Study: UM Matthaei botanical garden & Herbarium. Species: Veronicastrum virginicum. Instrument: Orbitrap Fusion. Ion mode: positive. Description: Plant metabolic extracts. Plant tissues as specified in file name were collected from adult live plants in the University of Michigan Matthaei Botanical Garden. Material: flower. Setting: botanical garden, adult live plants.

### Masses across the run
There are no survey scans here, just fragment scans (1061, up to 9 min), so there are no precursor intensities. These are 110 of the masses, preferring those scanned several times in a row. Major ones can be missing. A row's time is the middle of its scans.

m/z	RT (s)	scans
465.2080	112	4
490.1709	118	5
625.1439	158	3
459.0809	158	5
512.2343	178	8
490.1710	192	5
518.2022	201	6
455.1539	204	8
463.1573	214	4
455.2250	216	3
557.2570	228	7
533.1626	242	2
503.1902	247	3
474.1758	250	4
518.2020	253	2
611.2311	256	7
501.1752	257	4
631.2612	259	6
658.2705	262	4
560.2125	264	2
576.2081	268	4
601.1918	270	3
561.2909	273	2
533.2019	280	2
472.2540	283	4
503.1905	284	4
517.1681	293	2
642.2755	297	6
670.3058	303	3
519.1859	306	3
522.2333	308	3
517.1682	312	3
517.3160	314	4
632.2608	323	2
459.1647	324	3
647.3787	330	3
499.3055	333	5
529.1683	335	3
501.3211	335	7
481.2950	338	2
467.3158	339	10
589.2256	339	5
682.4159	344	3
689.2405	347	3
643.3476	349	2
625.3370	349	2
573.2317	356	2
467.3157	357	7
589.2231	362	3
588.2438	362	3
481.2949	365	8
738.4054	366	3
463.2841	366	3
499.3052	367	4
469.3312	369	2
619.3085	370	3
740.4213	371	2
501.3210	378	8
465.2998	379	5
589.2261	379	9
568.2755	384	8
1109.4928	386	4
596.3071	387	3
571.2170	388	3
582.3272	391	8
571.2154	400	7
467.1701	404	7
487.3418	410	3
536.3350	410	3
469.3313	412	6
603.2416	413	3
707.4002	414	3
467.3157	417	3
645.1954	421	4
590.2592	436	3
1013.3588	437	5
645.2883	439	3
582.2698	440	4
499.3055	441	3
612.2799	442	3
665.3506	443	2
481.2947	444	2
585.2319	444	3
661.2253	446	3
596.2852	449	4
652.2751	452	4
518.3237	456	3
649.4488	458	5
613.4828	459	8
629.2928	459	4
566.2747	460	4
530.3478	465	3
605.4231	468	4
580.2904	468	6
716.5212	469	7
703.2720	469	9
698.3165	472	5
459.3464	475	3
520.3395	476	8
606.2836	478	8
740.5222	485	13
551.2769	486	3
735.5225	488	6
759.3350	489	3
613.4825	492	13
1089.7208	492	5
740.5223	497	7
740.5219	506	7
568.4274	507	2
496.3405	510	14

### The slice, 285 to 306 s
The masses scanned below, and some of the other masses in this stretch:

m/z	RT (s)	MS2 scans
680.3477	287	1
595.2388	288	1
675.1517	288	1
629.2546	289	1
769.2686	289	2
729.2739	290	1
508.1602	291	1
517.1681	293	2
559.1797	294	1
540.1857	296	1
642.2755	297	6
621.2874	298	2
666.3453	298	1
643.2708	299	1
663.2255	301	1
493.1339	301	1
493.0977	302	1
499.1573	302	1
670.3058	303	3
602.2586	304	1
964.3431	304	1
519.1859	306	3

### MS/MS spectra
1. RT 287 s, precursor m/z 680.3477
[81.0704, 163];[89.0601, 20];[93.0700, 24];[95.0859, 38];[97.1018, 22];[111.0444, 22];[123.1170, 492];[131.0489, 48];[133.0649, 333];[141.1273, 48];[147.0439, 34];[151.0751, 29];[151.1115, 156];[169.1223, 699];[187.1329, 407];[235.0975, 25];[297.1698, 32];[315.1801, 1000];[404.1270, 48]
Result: Ion C31H54NO15+, likely [M+NH4]+ of C31H50O15; structure open. A better scan would help confirm this.
Peaks: 315.1801: C16H27O6+ | 187.1329: C10H19O3+ | 169.1223: C10H17O2+ | 151.1115: C10H15O+ | 141.1273: C9H17O+ | 133.0649: C9H9O+ | 123.1170: C9H15+ | 81.0704: C6H9+

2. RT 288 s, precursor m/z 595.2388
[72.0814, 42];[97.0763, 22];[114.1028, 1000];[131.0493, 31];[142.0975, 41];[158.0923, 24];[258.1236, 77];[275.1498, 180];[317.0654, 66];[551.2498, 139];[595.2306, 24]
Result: Tentative composition C27H40NaO13+. A better scan would help confirm this.

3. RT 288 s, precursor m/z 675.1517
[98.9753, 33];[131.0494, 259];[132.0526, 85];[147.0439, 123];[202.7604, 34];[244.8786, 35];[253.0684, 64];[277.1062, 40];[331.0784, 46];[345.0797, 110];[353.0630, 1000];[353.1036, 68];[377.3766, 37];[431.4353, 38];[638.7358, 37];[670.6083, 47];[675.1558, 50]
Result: Tentative composition C29H32NaO17+.
Peaks: 675.1558: C29H32NaO17+ (precursor) | 353.1036: C20H17O6+ | 353.0630: C17H14NaO7+ | 345.0797: C12H18NaO10+ | 331.0784: C15H16NaO7+ | 253.0684: C10H14NaO6+ | 147.0439: C9H7O2+
Ranked candidates for C29H32O17 [M+Na]+: Tricin 7-[rhamnosyl-(1->2)-galacturonide], COc1cc(-c2cc(=O)c3c(O)cc(OC4OC(C(=O)O)C(O)C(O)C4OC4OC(C)C(O)C(O)C4O)cc3o2)cc(OC)c1O 0.06 | COc1cc(-c2cc(=O)c3c(O)cc(OC4OC(C(=O)O)C(OC5OC(C)C(O)C(O)C5O)C(O)C4O)cc3o2)cc(OC)c1O 0.04 | other 0.90

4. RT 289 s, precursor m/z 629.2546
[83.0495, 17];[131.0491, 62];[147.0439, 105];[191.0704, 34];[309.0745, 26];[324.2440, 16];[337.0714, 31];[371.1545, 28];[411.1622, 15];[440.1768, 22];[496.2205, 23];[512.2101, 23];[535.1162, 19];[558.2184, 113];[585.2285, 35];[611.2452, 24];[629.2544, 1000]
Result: Tentative composition C31H42NaO12+. This ion alone may not settle the call.
Peaks: 629.2544: C31H42NaO12+ (precursor) | 611.2452: C31H40NaO11+ (H2O lost) | 411.1622: C18H28NaO9+ | 371.1545: C14H27O11+ | 337.0714: C19H13O6+ | 309.0745: C16H14NaO5+ | 191.0704: C11H11O3+ | 147.0439: C9H7O2+ | 83.0495: C5H7O+

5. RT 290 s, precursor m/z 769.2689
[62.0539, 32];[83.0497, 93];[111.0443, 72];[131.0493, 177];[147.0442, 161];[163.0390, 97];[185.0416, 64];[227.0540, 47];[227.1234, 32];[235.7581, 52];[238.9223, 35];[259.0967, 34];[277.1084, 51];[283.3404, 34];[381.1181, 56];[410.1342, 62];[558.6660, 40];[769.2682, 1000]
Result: Ion C37H46NaO16+, likely [M+Na]+ of C37H46O16; structure open. A better scan would help confirm this.
Peaks: 769.2682: C37H46NaO16+ (precursor) | 410.1342: C21H23NaO7+• | 277.1084: C15H17O5+ | 259.0967: C15H15O4+ | 227.0540: C8H12NaO6+ | 185.0416: C6H10NaO5+ | 163.0390: C9H7O3+ | 147.0442: C9H7O2+ | 111.0443: C6H7O2+ | 83.0497: C5H7O+
Ranked candidates for C37H46O16 [M+Na]+: COc1cc(C2OCC3C(c4cc(OC)c(OC(CO)C(O)c5ccc(OC6OC(CO)C(O)C(O)C6O)c(OC)c5)c(OC)c4)OCC23)ccc1O (in silico) 0.11 | COc1cc(C2OC(c3cc(OC)c(OC(CO)C(O)c4ccc(OC5OC(CO)C(O)C(O)C5O)c(OC)c4)c(OC)c3)C3COCC23)ccc1O 0.04 | other 0.85

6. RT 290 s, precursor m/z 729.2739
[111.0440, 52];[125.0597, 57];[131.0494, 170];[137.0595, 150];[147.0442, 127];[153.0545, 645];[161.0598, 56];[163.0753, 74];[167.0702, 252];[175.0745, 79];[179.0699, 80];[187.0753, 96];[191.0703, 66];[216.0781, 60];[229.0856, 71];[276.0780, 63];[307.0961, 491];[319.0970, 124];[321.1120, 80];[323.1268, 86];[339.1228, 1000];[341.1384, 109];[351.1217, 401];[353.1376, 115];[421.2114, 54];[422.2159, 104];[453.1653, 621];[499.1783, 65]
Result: Ion formula C37H45O15+; adduct and structure open.
Peaks: 353.1376: C21H21O5+ | 351.1217: C21H19O5+ | 341.1384: C20H21O5+ | 339.1228: C20H19O5+ | 323.1268: C20H19O4+ | 321.1120: C20H17O4+ | 319.0970: C20H15O4+ | 307.0961: C19H15O4+ | 229.0856: C14H13O3+ | 191.0703: C11H11O3+ | 187.0753: C12H11O2+ | 179.0699: C10H11O3+ | 167.0702: C9H11O3+ | 163.0753: C10H11O2+ | 161.0598: C10H9O2+ | 153.0545: C8H9O3+ | 147.0442: C9H7O2+ | 137.0595: C8H9O2+ | 125.0597: C7H9O2+ | 111.0440: C6H7O2+

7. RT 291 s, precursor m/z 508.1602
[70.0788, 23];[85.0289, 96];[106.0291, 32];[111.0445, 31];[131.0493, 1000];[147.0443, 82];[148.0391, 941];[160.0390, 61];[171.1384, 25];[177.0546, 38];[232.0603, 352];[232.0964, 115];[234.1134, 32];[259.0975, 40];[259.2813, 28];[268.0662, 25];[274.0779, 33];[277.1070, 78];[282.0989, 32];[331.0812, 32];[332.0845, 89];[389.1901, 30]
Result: Formula candidates: C27H26NO9+, score 0.68. Under C27H26NO9+: assigned ions: 277.1070 C15H17O5+, 259.0975 C15H15O4+, 232.0964 C13H14NO3+, 232.0603 C12H10NO4+, 160.0390 C9H6NO2+, 148.0391 C8H6NO2+, 147.0443 C9H7O2+, 85.0289 C4H5O2+.

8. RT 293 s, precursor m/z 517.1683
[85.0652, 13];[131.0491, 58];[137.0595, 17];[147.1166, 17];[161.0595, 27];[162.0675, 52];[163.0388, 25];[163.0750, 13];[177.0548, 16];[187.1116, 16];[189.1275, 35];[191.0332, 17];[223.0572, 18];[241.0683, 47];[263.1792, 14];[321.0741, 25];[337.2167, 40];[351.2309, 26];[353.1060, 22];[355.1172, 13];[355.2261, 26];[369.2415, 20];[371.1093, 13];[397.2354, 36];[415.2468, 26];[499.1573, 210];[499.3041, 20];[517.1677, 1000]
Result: Ion C24H30NaO11+, likely [M+Na]+ of C24H30O11; structure open.
Peaks: 517.1677: C24H30NaO11+ (precursor) | 499.1573: C24H28NaO10+ (H2O lost) | 371.1093: C18H20NaO7+ (C6H10O4 lost) | 353.1060: C11H22NaO11+ (C13H8 lost) | 321.0741: C17H14NaO5+ (C7H16O6 lost) | 263.1792: C20H23+ | 241.0683: C9H14NaO6+ | 223.0572: C9H12NaO5+ | 189.1275: C13H17O+ | 187.1116: C13H15O+ | 177.0548: C10H9O3+ | 163.0750: C10H11O2+ | 163.0388: C9H7O3+ | 162.0675: C10H10O2+• | 161.0595: C10H9O2+ | 147.1166: C11H15+ | 137.0595: C8H9O2+ | 85.0652: C5H9O+

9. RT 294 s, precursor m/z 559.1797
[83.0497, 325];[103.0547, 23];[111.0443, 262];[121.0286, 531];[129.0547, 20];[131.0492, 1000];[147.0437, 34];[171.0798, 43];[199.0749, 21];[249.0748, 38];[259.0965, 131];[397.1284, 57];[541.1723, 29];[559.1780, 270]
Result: Tentative composition C26H32NaO12+. A better scan would help confirm this.
Peaks: 559.1780: C26H32NaO12+ (precursor) | 259.0965: C15H15O4+ | 171.0798: C12H11O+ | 121.0286: C7H5O2+ | 111.0443: C6H7O2+ | 83.0497: C5H7O+

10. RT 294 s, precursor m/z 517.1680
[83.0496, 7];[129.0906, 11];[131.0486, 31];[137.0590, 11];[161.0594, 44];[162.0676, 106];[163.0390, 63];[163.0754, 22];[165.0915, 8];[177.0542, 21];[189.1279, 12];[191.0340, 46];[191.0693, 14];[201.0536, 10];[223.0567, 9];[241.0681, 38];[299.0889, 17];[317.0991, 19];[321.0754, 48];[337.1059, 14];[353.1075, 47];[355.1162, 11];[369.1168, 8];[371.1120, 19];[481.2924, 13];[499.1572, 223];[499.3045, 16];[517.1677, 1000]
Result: Ion C24H30NaO11+, likely [M+Na]+ of C24H30O11; structure open.
Peaks: 517.1677: C24H30NaO11+ (precursor) | 499.1572: C24H28NaO10+ (H2O lost) | 371.1120: C18H20NaO7+ (C6H10O4 lost) | 355.1162: C18H20NaO6+ (C6H10O5 lost) | 337.1059: C18H18NaO5+ (C6H12O6 lost) | 321.0754: C17H14NaO5+ (C7H16O6 lost) | 317.0991: C15H18NaO6+ | 299.0889: C15H16NaO5+ | 241.0681: C9H14NaO6+ | 201.0536: C10H10NaO3+ | 191.0693: C9H12NaO3+ | 191.0340: C10H7O4+ | 189.1279: C13H17O+ | 177.0542: C10H9O3+ | 163.0754: C10H11O2+ | 163.0390: C9H7O3+ | 162.0676: C10H10O2+• | 161.0594: C10H9O2+ | 137.0590: C8H9O2+ | 129.0906: C7H13O2+

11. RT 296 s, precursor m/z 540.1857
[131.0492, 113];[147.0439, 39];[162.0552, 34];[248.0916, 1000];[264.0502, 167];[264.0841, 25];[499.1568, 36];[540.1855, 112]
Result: Formula candidates: C28H30NO10+, score 0.72; C21H35NO13P+, score 0.19. Under C28H30NO10+: fragments: 264.0502 C12H10NO6+, 248.0916 C13H14NO4+.

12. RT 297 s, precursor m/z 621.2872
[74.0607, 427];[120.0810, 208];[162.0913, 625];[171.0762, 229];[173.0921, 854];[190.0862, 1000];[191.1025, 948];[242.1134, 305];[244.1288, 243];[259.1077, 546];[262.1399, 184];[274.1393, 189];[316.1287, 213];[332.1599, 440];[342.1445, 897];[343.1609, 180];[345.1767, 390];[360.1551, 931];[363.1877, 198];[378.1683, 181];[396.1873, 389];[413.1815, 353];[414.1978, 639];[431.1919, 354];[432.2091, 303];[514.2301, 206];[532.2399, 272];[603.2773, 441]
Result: Losses from the precursor: H2O to 603.2773. Small ions: 173.0921 C7H13N2O3+, 171.0762 C7H11N2O3+, 120.0810 C8H10N+, 74.0607 C3H8NO+. Often a marker: 120.0810 (phenylalanine immonium); isomers are possible. Formula candidates: C28H41N6O10+, score 0.13.

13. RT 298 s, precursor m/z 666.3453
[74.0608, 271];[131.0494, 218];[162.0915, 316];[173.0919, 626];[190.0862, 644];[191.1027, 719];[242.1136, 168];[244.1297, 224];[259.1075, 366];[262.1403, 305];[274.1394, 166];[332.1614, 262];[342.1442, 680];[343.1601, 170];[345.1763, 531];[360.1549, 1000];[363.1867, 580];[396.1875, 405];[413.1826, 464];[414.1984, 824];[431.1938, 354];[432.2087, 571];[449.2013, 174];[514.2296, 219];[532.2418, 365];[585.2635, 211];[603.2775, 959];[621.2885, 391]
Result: Losses from the precursor: C2H7N to 621.2885. Small ions: 173.0919 C7H13N2O3+, 74.0608 C3H8NO+. Formula candidates: C29H52N3O14+, score 0.14.

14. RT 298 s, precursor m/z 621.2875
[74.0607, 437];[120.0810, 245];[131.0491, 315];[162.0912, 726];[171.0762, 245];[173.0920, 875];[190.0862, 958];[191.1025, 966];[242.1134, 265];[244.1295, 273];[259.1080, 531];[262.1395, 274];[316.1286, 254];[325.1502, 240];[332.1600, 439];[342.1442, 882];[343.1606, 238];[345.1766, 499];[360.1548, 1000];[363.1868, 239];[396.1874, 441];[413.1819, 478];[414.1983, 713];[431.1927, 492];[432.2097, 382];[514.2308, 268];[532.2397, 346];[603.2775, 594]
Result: Losses from the precursor: H2O to 603.2775. Small ions: 173.0920 C7H13N2O3+, 171.0762 C7H11N2O3+, 120.0810 C8H10N+, 74.0607 C3H8NO+. Often a marker: 120.0810 (phenylalanine immonium); isomers are possible. Formula candidates: C28H41N6O10+, score 0.13.

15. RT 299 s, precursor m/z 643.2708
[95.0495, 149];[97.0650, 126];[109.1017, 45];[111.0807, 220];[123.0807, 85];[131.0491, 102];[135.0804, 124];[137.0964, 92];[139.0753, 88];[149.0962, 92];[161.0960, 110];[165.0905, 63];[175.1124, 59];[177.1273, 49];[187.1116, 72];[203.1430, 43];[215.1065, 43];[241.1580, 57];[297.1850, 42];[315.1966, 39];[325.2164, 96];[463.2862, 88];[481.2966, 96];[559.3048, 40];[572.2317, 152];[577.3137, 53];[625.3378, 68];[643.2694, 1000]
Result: Tentative composition C29H43N2O14+. This ion alone may not settle the call.
Peaks: 643.2694: C29H43N2O14+ (precursor) | 325.2164: C22H29O2+ | 315.1966: C20H27O3+ | 297.1850: C20H25O2+ | 241.1580: C17H21O+ | 215.1065: C14H15O2+ | 203.1430: C14H19O+ | 187.1116: C13H15O+ | 177.1273: C12H17O+ | 175.1124: C12H15O+ | 165.0905: C10H13O2+ | 161.0960: C11H13O+ | 149.0962: C10H13O+ | 139.0753: C8H11O2+ | 137.0964: C9H13O+ | 135.0804: C9H11O+ | 123.0807: C8H11O+ | 111.0807: C7H11O+ | 109.1017: C8H13+ | 97.0650: C6H9O+ | 95.0495: C6H7O+

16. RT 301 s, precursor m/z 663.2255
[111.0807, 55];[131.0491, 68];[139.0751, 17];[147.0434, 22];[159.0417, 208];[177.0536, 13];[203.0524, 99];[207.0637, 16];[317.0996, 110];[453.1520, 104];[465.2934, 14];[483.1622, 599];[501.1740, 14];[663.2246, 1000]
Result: Tentative composition C30H40NaO15+.
Peaks: 663.2246: C30H40NaO15+ (precursor) | 483.1622: C24H28NaO9+ (C6H12O6 lost) | 453.1520: C23H26NaO8+ | 317.0996: C15H18NaO6+ | 203.0524: C6H12NaO6+ | 159.0417: C8H8NaO2+ | 111.0807: C7H11O+

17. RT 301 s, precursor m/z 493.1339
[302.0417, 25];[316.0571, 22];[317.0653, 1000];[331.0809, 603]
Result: Ion formula C23H25O12+; adduct and structure open. Class: Flavonoids.
Peaks: 331.0809: C17H15O7+ (C6H10O5 lost) | 317.0653: C16H13O7+ (C7H12O5 lost)

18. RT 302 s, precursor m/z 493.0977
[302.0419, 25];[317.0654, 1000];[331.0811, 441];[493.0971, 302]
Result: Tentative composition C22H21O13+. Class: Flavonoids.
Peaks: 493.0971: C22H21O13+ (precursor) | 331.0811: C17H15O7+ (C5H6O6 lost) | 317.0654: C16H13O7+ (C6H8O6 lost)

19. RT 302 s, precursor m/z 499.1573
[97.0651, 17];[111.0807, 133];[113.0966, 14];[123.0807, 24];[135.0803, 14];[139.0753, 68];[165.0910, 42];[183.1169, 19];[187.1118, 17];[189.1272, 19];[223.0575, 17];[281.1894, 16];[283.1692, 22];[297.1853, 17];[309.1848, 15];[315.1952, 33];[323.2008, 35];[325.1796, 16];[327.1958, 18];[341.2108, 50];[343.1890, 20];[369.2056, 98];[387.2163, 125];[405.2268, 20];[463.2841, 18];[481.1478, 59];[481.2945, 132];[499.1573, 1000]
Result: Tentative composition C24H28NaO10+.
Peaks: 499.1573: C24H28NaO10+ (precursor) | 481.1478: C24H26NaO9+ (H2O lost) | 327.1958: C21H27O3+ (C3HNaO7 lost) | 309.1848: C21H25O2+ (C3H3NaO8 lost) | 297.1853: C20H25O2+ | 283.1692: C19H23O2+ | 223.0575: C9H12NaO5+ | 189.1272: C13H17O+ | 187.1118: C13H15O+ | 183.1169: C14H15+ | 165.0910: C10H13O2+ | 139.0753: C8H11O2+ | 135.0803: C9H11O+ | 123.0807: C8H11O+ | 113.0966: C7H13O+ | 111.0807: C7H11O+ | 97.0651: C6H9O+

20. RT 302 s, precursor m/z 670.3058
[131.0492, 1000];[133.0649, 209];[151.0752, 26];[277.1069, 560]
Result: Ion C32H48NO14+, likely [M+NH4]+ of C32H44O14; structure open. A better scan would help confirm this.
Peaks: 277.1069: C15H17O5+ | 133.0649: C9H9O+

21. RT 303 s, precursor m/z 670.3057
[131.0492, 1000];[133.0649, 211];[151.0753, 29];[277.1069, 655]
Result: Ion C32H48NO14+, likely [M+NH4]+ of C32H44O14; structure open. A better scan would help confirm this.
Peaks: 277.1069: C15H17O5+ | 133.0649: C9H9O+

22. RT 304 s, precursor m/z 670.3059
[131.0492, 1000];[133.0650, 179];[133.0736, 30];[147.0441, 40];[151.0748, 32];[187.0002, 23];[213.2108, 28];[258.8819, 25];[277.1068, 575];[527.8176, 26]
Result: Ion C32H48NO14+, likely [M+NH4]+ of C32H44O14; structure open. A better scan would help confirm this.
Peaks: 277.1068: C15H17O5+ | 147.0441: C9H7O2+ | 133.0650: C9H9O+

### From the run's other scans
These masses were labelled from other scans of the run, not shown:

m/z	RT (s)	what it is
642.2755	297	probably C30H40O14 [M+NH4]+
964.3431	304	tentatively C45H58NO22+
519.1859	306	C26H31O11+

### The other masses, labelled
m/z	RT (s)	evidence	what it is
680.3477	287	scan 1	probably C31H50O15 [M+NH4]+
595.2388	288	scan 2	tentatively C27H40NaO13+
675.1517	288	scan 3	tentatively C29H32NaO17+
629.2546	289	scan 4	tentatively C31H42NaO12+
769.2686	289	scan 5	probably C37H46O16 [M+Na]+
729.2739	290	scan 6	C37H45O15+
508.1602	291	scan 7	no label
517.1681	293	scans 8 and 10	probably C24H30O11 [M+Na]+
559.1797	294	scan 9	tentatively C26H32NaO12+
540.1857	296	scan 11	no label
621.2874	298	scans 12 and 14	no label
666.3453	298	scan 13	no label
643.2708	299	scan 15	tentatively C29H43N2O14+
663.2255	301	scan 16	tentatively C30H40NaO15+
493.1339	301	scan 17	C23H25O12+
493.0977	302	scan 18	tentatively C22H21O13+
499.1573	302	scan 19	tentatively C24H28NaO10+
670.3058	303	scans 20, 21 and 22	probably C32H44O14 [M+NH4]+
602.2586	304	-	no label